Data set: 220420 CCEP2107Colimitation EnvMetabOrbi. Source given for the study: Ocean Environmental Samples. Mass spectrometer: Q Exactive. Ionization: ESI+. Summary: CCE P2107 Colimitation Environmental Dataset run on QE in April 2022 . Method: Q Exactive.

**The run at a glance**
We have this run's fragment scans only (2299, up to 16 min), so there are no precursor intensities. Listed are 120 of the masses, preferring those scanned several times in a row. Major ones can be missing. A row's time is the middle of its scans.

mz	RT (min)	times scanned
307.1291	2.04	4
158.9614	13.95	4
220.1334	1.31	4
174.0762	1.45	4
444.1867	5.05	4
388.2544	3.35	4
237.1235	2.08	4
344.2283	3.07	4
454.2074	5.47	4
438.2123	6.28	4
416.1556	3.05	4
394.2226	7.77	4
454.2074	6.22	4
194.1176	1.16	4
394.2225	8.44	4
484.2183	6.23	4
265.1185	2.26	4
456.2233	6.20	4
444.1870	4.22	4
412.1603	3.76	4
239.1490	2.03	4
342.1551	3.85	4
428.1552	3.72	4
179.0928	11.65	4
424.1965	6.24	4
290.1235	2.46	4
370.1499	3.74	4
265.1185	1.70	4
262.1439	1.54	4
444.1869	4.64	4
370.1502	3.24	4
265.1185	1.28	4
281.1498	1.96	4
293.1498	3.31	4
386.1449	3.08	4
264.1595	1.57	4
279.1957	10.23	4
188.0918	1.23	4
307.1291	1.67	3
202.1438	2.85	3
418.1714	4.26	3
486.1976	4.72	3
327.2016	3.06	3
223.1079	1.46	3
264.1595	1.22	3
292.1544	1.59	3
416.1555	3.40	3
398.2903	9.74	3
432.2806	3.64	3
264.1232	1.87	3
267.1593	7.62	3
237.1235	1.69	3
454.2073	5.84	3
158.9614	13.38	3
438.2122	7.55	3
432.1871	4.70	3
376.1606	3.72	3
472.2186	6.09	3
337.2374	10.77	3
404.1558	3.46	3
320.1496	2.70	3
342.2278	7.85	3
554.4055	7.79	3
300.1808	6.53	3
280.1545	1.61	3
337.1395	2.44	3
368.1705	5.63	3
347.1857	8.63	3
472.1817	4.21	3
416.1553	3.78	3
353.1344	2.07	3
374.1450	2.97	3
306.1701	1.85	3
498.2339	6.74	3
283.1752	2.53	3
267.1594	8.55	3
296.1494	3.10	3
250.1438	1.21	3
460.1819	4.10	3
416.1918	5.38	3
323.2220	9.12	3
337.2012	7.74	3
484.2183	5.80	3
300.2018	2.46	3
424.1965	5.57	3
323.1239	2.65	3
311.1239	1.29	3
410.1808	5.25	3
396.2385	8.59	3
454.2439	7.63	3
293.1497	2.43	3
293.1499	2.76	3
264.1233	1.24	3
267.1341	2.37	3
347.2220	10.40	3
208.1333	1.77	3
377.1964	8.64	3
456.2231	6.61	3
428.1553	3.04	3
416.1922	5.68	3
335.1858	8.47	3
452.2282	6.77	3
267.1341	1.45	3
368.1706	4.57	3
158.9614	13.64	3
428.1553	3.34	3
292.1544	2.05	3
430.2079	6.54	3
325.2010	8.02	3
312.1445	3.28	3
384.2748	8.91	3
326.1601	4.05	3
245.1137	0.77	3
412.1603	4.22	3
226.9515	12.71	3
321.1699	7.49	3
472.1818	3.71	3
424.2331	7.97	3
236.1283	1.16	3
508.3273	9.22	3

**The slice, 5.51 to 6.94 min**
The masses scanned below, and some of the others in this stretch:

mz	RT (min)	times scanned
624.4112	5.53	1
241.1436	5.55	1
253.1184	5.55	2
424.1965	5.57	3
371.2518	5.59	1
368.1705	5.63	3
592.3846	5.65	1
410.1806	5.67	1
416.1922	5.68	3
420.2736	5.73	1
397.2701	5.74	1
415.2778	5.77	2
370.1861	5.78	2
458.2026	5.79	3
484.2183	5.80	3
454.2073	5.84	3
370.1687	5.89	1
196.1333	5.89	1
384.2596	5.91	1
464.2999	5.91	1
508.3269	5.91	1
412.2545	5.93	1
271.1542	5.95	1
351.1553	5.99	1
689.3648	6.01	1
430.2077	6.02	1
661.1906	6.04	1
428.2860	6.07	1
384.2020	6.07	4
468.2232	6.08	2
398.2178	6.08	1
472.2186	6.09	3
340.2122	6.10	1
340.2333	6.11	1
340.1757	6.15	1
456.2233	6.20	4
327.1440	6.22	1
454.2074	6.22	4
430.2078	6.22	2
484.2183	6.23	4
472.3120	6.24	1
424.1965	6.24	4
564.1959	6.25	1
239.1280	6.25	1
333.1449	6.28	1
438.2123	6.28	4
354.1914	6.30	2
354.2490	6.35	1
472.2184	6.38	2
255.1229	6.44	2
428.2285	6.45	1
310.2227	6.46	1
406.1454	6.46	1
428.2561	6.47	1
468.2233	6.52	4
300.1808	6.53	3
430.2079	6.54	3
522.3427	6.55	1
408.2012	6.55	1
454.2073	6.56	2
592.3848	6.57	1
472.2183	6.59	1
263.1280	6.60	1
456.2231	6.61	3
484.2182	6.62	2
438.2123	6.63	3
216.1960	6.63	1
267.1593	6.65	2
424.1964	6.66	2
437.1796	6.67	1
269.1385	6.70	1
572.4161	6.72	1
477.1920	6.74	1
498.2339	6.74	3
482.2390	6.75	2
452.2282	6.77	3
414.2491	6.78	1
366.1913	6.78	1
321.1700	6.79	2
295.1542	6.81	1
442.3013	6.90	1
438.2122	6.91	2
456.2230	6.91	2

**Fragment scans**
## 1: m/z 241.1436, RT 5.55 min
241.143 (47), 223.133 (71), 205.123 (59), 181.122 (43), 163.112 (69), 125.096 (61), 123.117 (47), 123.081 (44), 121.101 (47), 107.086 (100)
Ion C13H21O4+, likely [M+H]+ of C13H20O4; structure open.
Peak assignments: 241.143 C13H21O4+ precursor | 223.133 C13H19O3+ (loss of H2O) | 205.123 C13H17O2+ (loss of 2 H2O) | 181.122 C11H17O2+ (loss of C2H4O2) | 163.112 C11H15O+ (loss of C2H6O3) | 125.096 C8H13O+ | 123.117 C9H15+ | 123.081 C8H11O+ | 121.101 C9H13+ | 107.086 C8H11+

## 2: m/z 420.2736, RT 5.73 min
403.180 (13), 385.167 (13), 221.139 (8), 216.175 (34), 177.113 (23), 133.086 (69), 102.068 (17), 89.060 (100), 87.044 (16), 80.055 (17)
Low-mass fragments fit 89.060 C4H9O2+, 87.044 C4H7O2+. Ranked ion formulas (unconfirmed): C24H38NO5+, score 0.18. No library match.

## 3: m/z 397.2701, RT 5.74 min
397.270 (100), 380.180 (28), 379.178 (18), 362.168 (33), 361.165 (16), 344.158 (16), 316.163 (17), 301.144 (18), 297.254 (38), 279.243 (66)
Composition C21H37N2O5+; not identified further. This scan alone may not settle the call. Some main peaks are unassigned, so the spectrum may be mixed.

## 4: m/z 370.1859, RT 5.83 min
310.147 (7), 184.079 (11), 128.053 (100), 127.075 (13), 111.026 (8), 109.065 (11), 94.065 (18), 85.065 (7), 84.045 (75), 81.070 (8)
Ion formula probably C18H28NO7+. This scan alone may not settle the call.
Peak assignments: 127.075 C7H11O2+ | 109.065 C7H9O+ | 85.065 C5H9O+ | 81.070 C6H9+

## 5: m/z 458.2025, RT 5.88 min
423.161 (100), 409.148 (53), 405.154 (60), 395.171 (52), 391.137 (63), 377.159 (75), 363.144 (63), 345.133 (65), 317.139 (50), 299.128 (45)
Ion C21H32NO10+, likely [M+NH4]+ of C21H28O10; structure open.
Peak assignments: 405.154 C21H25O8+ (loss of 2 H2O + NH3) | 395.171 C20H27O8+ (loss of CH5NO2) | 377.159 C20H25O7+ | 363.144 C19H23O7+ | 345.133 C19H21O6+ | 317.139 C18H21O5+ | 299.128 C18H19O4+

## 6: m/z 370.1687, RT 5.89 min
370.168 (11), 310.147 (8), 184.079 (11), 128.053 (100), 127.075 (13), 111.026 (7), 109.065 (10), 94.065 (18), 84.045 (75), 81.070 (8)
Ion C18H28NO5S+, likely [M+H]+ of C18H27NO5S; structure open.
Peak assignments: 370.168 C18H28NO5S+ precursor | 310.147 C16H24NO3S+ (loss of C2H4O2) | 184.079 C9H14NOS+ | 128.053 C6H10NS+ | 127.075 C7H11O2+ | 111.026 C6H7S+ | 109.065 C7H9O+ | 94.065 C6H8N+ | 84.045 C4H6NO+ | 81.070 C6H9+

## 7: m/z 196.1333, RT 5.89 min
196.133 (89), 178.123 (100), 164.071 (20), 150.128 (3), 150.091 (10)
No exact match. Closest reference: Dimetofrine, CNCC(O)c1cc(OC)c(O)c(OC)c1 ([M+H]+ 228.1230), shifted by -31.9898 (-O2). That gives C11H17NO2 ([M+H]+). Most simply two oxygens fewer, position undetermined. The link is tentative.
Peak assignments: 196.133 C11H18NO2+ precursor | 178.123 C11H16NO+ (loss of H2O) | 150.091 C9H12NO+ (loss of C2H6O)

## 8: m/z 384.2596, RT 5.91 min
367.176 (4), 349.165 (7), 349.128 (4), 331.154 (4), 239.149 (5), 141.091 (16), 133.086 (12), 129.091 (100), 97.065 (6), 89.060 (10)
Ion C17H38NO8+, likely [M+NH4]+ of C17H34O8; structure open.
Peak assignments: 239.149 C10H23O6+ | 141.091 C8H13O2+ | 129.091 C7H13O2+ | 97.065 C6H9O+ | 89.060 C4H9O2+

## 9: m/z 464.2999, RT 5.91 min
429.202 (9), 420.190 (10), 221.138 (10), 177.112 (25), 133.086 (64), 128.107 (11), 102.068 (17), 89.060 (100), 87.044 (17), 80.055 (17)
Low-mass fragments fit 128.107 C7H14NO+, 89.060 C4H9O2+, 87.044 C4H7O2+. Ranked ion formulas (unconfirmed): C26H42NO6+, score 0.09. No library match.

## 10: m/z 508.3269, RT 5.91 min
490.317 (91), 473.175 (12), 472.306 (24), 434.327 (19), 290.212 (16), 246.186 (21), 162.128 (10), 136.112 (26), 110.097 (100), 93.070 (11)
Composition C28H46NO7+; not identified further.
Peak assignments: 490.317 C28H44NO6+ (loss of H2O) | 472.306 C28H42NO5+ (loss of 2 H2O) | 434.327 C26H44NO4+ (loss of C2H2O3) | 290.212 C18H28NO2+ | 246.186 C16H24NO+ | 162.128 C11H16N+ | 136.112 C9H14N+ | 110.097 C7H12N+ | 93.070 C7H9+

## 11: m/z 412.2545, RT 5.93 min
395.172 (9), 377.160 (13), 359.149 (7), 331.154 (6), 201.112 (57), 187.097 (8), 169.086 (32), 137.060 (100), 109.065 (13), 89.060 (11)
Ion C18H38NO9+, likely [M+NH4]+ of C18H34O9; structure open.
Peak assignments: 201.112 C10H17O4+ | 187.097 C9H15O4+ | 169.086 C9H13O3+ | 137.060 C8H9O2+ | 109.065 C7H9O+ | 89.060 C4H9O2+

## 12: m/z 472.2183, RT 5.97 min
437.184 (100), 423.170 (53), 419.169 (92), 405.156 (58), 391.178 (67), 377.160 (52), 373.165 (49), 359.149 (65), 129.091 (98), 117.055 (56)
Composition C22H34NO10+; not identified further.
Peak assignments: 405.156 C21H25O8+ | 377.160 C20H25O7+ | 373.165 C21H25O6+ | 359.149 C20H23O6+ | 129.091 C7H13O2+ | 117.055 C5H9O3+

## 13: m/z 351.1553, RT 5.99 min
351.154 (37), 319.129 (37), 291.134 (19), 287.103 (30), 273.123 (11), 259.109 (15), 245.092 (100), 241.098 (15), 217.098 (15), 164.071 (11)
Composition C17H23N2O6+; not identified further.
Peak assignments: 351.154 C17H23N2O6+ precursor | 319.129 C16H19N2O5+ (loss of CH4O) | 291.134 C15H19N2O4+ (loss of C2H4O2) | 287.103 C15H15N2O4+ | 259.109 C14H15N2O3+ (loss of C3H8O3) | 245.092 C13H13N2O3+ | 241.098 C14H13N2O2+ | 217.098 C12H13N2O2+ | 164.071 C9H10NO2+

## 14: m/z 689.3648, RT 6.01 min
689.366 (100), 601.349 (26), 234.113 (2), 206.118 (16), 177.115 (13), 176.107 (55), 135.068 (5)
Ranked ion formulas (unconfirmed): C36H53N2O11+, score 0.29. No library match.

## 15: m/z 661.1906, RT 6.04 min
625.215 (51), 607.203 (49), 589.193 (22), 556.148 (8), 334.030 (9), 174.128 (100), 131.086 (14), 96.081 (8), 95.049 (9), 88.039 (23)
Neutral losses: HCl to 625.215. Low-mass fragments fit 174.128 C12H16N+, 131.086 C10H11+, 96.081 C6H10N+, 95.049 C6H7O+, 88.039 C3H6NO2+. Formula: undetermined. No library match.

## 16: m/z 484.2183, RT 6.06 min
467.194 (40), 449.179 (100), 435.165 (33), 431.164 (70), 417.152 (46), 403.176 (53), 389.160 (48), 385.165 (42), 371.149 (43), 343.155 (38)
Composition C23H34NO10+; not identified further.
Peak assignments: 435.165 C22H27O9+ | 403.176 C22H27O7+ | 389.160 C21H25O7+ | 385.165 C22H25O6+ | 371.149 C21H23O6+ | 343.155 C20H23O5+

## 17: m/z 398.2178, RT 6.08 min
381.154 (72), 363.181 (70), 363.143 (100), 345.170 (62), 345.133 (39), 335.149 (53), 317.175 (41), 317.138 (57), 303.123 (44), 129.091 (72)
Ion C20H32NO7+, likely [M+NH4]+ of C20H28O7; structure open.
Peak assignments: 363.181 C20H27O6+ (loss of H2O + NH3) | 345.170 C20H25O5+ (loss of 2 H2O + NH3) | 335.149 C18H23O6+ | 317.175 C19H25O4+ | 317.138 C18H21O5+ | 303.123 C17H19O5+ | 129.091 C7H13O2+

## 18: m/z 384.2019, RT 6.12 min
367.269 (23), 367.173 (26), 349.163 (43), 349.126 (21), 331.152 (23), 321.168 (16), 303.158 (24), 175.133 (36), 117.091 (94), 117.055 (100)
Composition C19H30NO7+; not identified further. This scan alone may not settle the call.

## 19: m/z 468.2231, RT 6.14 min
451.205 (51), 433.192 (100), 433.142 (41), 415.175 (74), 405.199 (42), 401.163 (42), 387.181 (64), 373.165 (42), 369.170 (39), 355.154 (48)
Composition C23H34NO9+; not identified further.
Peak assignments: 415.175 C23H27O7+ (loss of 2 H2O + NH3) | 405.199 C18H31NO9+• | 387.181 C22H27O6+ | 373.165 C21H25O6+ | 369.170 C22H25O5+ | 355.154 C21H23O5+

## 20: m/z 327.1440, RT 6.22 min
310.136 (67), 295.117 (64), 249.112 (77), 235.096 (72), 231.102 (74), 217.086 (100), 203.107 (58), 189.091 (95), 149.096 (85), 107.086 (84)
Ion C16H23O7+, likely [M+H]+ of C16H22O7; structure open.
Peak assignments: 295.117 C15H19O6+ (loss of CH4O) | 249.112 C14H17O4+ (loss of C2H6O3) | 235.096 C13H15O4+ (loss of C3H8O3) | 231.102 C14H15O3+ | 217.086 C13H13O3+ | 203.107 C13H15O2+ | 189.091 C12H13O2+ | 149.096 C10H13O+ | 107.086 C8H11+

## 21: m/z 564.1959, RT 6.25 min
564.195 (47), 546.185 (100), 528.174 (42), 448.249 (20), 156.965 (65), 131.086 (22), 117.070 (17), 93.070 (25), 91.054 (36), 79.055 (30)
Neutral losses: H2O to 546.185, 2 H2O to 528.174. Low-mass fragments fit 131.086 C10H11+, 117.070 C9H9+, 93.070 C7H9+, 91.054 C7H7+, 79.055 C6H7+. Formula: undetermined. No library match.

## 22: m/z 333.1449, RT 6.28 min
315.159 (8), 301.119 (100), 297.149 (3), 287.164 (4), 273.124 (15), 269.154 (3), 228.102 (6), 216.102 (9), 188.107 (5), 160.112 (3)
Ion C17H21N2O5+, likely [M+H]+ of C17H20N2O5; structure open.
Peak assignments: 301.119 C16H17N2O4+ (loss of CH4O) | 273.124 C15H17N2O3+ (loss of C2H4O2) | 228.102 C14H14NO2+ | 216.102 C13H14NO2+ | 188.107 C12H14NO+

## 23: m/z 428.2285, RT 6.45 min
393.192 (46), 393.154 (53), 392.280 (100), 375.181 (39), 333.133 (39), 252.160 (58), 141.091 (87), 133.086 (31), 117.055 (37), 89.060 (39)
Ion formula probably C21H34NO8+.
Peak assignments: 393.192 C21H29O7+ (loss of H2O + NH3) | 375.181 C21H27O6+ (loss of 2 H2O + NH3) | 333.133 C18H21O6+ | 252.160 C14H22NO3+ | 141.091 C8H13O2+ | 117.055 C5H9O3+ | 89.060 C4H9O2+

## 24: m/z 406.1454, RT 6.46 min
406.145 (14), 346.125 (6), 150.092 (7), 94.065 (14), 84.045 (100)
Low-mass fragments fit 150.092 C9H12NO+, 94.065 C6H8N+, 84.045 C4H6NO+. Ranked ion formulas (unconfirmed): C24H21FNO4+, score 0.22; C15H24N3O10+, score 0.10. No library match.

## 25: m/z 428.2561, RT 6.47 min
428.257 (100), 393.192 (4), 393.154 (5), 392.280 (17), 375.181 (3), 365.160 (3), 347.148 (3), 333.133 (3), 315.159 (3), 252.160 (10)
Neutral losses: HCl to 392.280. Formula: undetermined. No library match.

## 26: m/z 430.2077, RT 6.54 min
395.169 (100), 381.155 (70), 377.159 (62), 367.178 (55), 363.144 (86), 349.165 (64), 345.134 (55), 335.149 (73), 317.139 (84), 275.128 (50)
Ion C20H32NO9+, likely [M+NH4]+ of C20H28O9; structure open.
Peak assignments: 381.155 C19H25O8+ | 363.144 C19H23O7+ | 349.165 C19H25O6+ | 345.134 C19H21O6+ | 335.149 C18H23O6+ | 317.139 C18H21O5+

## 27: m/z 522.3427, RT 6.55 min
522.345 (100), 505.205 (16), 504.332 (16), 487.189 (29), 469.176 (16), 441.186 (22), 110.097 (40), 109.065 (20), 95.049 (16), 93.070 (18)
Ion formula probably C29H48NO7+.
Peak assignments: 522.345 C29H48NO7+ precursor | 504.332 C29H46NO6+ (loss of H2O) | 110.097 C7H12N+ | 109.065 C7H9O+ | 95.049 C6H7O+ | 93.070 C7H9+

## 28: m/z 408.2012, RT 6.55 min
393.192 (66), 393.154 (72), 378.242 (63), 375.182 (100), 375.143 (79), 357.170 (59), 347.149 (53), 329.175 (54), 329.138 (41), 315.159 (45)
Reads as metal adduct ion.

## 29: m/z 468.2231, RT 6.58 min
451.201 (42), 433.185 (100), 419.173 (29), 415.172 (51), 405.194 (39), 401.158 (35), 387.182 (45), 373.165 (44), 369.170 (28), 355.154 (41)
Ion C23H34NO9+, likely [M+NH4]+ of C23H30O9; structure open.
Peak assignments: 387.182 C22H27O6+ | 373.165 C21H25O6+ | 369.170 C22H25O5+ | 355.154 C21H23O5+

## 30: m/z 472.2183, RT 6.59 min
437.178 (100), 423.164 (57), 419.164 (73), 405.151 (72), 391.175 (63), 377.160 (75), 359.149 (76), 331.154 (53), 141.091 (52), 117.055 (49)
Ion C22H34NO10+, likely [M+NH4]+ of C22H30O10; structure open.
Peak assignments: 423.164 C21H27O9+ | 391.175 C21H27O7+ | 377.160 C20H25O7+ | 359.149 C20H23O6+ | 331.154 C19H23O5+ | 141.091 C8H13O2+ | 117.055 C5H9O3+

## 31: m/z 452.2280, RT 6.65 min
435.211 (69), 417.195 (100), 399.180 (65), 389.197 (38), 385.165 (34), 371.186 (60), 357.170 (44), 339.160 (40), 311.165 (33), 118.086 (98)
Composition C23H34NO8+; not identified further.
Peak assignments: 399.180 C23H27O6+ (loss of 2 H2O + NH3) | 389.197 C22H29O6+ (loss of CH5NO2) | 385.165 C22H25O6+ | 371.186 C22H27O5+ | 357.170 C21H25O5+ | 339.160 C21H23O4+ | 311.165 C20H23O3+

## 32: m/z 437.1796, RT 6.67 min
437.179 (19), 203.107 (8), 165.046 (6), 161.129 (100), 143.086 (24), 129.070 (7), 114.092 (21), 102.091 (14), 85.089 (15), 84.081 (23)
Low-mass fragments fit 161.129 C7H17N2O2+, 143.086 C11H11+, 129.070 C10H9+, 114.092 C6H12NO+, 102.091 C5H12NO+, 84.081 C5H10N+. Formula: undetermined. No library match.

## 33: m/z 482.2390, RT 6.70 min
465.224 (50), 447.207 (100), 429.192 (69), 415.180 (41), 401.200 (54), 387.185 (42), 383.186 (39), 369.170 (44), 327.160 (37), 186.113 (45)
Composition C24H36NO9+; not identified further.
Peak assignments: 429.192 C24H29O7+ (loss of 2 H2O + NH3) | 383.186 C23H27O5+ | 369.170 C22H25O5+ | 186.113 C9H16NO3+

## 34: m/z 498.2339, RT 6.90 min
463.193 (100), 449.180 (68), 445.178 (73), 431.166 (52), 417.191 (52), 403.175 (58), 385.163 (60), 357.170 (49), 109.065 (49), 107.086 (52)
Ion C24H36NO10+, likely [M+NH4]+ of C24H32O10; structure open.
Peak assignments: 449.180 C23H29O9+ | 417.191 C23H29O7+ | 403.175 C22H27O7+ | 357.170 C21H25O5+ | 109.065 C7H9O+ | 107.086 C8H11+

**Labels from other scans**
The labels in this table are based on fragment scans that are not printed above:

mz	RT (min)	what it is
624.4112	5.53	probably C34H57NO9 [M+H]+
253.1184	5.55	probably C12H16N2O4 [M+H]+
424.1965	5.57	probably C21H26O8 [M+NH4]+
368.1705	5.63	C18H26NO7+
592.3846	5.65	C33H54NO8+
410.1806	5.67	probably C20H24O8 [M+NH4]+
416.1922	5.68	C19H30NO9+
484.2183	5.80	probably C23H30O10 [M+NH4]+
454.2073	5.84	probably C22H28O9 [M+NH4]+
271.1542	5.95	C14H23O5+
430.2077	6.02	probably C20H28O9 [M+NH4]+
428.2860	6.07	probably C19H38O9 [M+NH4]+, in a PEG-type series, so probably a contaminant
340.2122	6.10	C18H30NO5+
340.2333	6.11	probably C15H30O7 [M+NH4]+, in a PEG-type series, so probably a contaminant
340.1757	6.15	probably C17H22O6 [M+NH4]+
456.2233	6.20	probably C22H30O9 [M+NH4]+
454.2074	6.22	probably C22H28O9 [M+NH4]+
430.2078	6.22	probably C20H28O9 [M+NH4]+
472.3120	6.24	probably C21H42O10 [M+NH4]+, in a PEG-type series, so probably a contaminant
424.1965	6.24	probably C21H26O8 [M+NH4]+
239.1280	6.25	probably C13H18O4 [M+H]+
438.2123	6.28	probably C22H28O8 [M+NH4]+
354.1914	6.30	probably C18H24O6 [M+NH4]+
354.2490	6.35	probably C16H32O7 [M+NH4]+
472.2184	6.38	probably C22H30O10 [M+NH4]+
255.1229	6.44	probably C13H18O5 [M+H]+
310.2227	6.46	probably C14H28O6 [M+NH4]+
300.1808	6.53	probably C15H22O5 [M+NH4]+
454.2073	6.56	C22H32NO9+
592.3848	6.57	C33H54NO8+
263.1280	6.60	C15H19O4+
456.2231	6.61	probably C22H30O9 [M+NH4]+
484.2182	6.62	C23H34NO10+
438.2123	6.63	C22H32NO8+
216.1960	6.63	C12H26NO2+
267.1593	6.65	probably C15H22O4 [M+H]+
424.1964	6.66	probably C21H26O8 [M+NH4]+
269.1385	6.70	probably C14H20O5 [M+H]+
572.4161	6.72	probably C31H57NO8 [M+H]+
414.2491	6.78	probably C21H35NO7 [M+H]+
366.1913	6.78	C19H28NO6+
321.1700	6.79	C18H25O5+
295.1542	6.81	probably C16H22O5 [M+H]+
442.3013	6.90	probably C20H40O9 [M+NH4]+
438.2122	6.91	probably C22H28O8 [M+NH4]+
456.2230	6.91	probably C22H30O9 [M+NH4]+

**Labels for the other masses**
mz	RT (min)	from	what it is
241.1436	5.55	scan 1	probably C13H20O4 [M+H]+
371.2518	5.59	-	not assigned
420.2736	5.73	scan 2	not assigned
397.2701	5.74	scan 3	probably C21H37N2O5+ (the spectrum may be mixed)
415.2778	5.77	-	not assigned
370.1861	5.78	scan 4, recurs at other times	tentatively C18H28NO7+ (perhaps background, or a peak's tail)
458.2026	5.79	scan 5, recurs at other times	probably C21H28O10 [M+NH4]+ (perhaps background, or a peak's tail)
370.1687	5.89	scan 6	probably C18H27NO5S [M+H]+
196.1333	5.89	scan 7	probably C11H17NO2 [M+H]+
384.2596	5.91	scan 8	probably C17H34O8 [M+NH4]+, in a PEG-type series, so probably a contaminant
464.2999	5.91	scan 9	not assigned
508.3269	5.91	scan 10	C28H46NO7+
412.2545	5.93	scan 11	probably C18H34O9 [M+NH4]+
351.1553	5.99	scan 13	C17H23N2O6+
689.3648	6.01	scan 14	not assigned
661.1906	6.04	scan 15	not assigned
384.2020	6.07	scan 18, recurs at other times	probably C19H30NO7+ (perhaps background, or a peak's tail)
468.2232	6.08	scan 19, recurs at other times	C23H34NO9+ (perhaps background, or a peak's tail)
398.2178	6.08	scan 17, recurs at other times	probably C20H28O7 [M+NH4]+ (perhaps background, or a peak's tail)
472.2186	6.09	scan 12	C22H34NO10+
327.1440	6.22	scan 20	probably C16H22O7 [M+H]+
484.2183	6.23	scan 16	C23H34NO10+
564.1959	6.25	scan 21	not assigned
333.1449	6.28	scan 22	probably C17H20N2O5 [M+H]+
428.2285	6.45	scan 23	tentatively C21H34NO8+
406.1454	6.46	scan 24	not assigned
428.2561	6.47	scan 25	not assigned
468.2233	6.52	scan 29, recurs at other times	probably C23H30O9 [M+NH4]+ (perhaps background, or a peak's tail)
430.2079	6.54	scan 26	probably C20H28O9 [M+NH4]+
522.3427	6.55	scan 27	tentatively C29H48NO7+
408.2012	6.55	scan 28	probably a metal adduct ion
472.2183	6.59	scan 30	probably C22H30O10 [M+NH4]+
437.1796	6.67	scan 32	not assigned
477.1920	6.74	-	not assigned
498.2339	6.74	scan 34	probably C24H32O10 [M+NH4]+
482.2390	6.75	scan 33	C24H36NO9+
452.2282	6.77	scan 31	C23H34NO8+